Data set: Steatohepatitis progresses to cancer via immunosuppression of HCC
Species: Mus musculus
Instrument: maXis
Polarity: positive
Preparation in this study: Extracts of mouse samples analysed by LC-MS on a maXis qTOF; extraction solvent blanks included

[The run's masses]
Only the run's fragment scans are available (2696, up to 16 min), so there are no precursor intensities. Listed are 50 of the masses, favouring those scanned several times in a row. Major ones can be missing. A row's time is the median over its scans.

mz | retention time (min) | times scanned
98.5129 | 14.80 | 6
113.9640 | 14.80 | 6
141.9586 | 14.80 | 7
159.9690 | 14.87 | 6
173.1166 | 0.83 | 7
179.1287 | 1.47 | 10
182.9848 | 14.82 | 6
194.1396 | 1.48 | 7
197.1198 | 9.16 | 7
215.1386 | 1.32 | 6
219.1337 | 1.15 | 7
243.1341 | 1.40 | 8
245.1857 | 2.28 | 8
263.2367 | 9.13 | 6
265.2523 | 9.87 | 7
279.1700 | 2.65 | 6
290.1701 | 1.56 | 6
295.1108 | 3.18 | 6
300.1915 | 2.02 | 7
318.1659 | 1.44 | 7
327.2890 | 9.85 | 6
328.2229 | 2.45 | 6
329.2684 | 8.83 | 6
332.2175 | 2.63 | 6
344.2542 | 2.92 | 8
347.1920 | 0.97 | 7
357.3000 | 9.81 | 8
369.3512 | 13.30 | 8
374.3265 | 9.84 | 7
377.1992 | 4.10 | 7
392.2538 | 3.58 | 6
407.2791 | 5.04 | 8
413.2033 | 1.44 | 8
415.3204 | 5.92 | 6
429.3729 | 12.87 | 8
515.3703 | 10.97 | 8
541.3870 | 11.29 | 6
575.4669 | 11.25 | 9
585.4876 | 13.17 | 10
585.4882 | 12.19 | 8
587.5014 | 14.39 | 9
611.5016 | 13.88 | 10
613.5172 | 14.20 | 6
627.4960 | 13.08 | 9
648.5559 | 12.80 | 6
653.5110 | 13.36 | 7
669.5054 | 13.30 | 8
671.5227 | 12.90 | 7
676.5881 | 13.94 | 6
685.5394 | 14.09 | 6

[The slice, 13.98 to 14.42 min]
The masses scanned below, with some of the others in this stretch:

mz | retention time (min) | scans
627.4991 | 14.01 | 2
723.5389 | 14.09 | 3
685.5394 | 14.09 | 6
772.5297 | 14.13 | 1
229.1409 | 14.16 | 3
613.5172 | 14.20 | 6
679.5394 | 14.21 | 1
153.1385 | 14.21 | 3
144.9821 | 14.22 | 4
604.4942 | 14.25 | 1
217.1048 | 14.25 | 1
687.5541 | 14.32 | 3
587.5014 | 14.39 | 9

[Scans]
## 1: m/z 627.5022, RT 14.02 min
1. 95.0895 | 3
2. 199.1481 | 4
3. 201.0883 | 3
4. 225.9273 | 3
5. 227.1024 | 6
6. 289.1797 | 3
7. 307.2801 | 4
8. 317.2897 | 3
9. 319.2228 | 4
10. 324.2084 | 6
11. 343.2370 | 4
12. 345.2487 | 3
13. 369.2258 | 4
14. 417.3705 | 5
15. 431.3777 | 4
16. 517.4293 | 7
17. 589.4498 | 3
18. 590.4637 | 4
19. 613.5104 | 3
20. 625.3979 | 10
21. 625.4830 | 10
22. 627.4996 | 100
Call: No confident formula. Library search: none.

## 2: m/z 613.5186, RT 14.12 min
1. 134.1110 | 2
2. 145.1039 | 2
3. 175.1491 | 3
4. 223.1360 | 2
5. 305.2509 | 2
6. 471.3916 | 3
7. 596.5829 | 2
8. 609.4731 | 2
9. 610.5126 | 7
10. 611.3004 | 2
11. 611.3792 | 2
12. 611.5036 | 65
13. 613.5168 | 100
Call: Tentative composition C40H69O4+.

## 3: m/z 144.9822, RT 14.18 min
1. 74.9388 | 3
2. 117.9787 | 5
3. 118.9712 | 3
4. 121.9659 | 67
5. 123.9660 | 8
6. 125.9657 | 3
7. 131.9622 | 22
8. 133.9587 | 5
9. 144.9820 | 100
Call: Likely inorganic or metal-containing ion. Estimated probability 0.80.

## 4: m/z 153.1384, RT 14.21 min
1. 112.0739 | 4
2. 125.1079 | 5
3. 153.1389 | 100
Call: Ion formula C9H17N2+; adduct and structure open. This scan alone may not settle the call. Estimated probability 0.98.
Annotated peaks:
m/z 153.1389 C9H17N2+ precursor
m/z 125.1079 C7H13N2+ (loss of C2H4)

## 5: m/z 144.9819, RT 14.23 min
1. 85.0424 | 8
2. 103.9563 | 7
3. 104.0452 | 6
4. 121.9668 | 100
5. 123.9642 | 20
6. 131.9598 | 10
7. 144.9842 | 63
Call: Likely inorganic or metal-containing ion. Estimated probability 0.80.

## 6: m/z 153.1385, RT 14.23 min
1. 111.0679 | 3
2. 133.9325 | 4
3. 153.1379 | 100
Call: Tentative composition C9H17N2+.

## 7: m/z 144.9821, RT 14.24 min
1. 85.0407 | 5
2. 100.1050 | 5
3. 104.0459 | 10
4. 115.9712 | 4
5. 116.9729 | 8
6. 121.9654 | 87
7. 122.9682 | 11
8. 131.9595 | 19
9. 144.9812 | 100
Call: Likely inorganic or metal-containing ion. Estimated probability 0.80.

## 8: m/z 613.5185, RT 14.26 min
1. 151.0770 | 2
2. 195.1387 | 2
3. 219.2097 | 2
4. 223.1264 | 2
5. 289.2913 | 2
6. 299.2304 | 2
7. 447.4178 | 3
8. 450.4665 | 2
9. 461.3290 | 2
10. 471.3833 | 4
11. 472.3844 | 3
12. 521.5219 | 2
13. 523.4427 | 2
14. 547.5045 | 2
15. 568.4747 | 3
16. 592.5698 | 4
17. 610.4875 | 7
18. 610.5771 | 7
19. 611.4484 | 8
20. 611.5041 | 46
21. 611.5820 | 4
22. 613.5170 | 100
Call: Tentative composition C40H69O4+.

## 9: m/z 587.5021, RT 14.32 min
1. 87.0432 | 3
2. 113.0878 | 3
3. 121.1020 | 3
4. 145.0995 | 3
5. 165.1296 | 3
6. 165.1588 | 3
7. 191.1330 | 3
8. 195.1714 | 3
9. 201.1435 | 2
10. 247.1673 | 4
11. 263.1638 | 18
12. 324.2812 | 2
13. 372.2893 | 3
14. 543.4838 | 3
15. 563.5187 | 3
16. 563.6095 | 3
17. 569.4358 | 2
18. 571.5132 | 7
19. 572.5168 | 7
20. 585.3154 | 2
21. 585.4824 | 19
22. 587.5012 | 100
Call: Tentative composition C38H67O4+. This scan alone may not settle the call.

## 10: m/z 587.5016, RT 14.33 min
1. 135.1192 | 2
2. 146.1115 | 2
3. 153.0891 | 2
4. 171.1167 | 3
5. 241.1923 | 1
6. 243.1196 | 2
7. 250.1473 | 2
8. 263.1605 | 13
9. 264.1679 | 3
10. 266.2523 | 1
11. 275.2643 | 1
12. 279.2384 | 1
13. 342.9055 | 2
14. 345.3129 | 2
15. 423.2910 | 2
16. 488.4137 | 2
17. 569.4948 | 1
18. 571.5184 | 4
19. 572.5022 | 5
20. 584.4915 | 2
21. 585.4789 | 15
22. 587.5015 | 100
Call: Tentative composition C38H67O4+. This scan alone may not settle the call.

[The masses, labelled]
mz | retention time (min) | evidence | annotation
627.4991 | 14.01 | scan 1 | not assigned
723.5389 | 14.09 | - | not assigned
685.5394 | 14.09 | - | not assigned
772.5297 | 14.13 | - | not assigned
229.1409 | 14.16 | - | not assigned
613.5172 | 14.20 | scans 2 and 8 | tentatively C40H69O4+
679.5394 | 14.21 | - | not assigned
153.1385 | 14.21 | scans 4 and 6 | probably C9H17N2+
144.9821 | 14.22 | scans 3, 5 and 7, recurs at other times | probably an inorganic or metal-containing ion (perhaps background, or a peak's tail)
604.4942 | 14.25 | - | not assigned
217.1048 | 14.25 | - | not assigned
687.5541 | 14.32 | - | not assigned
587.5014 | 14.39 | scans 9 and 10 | tentatively C38H67O4+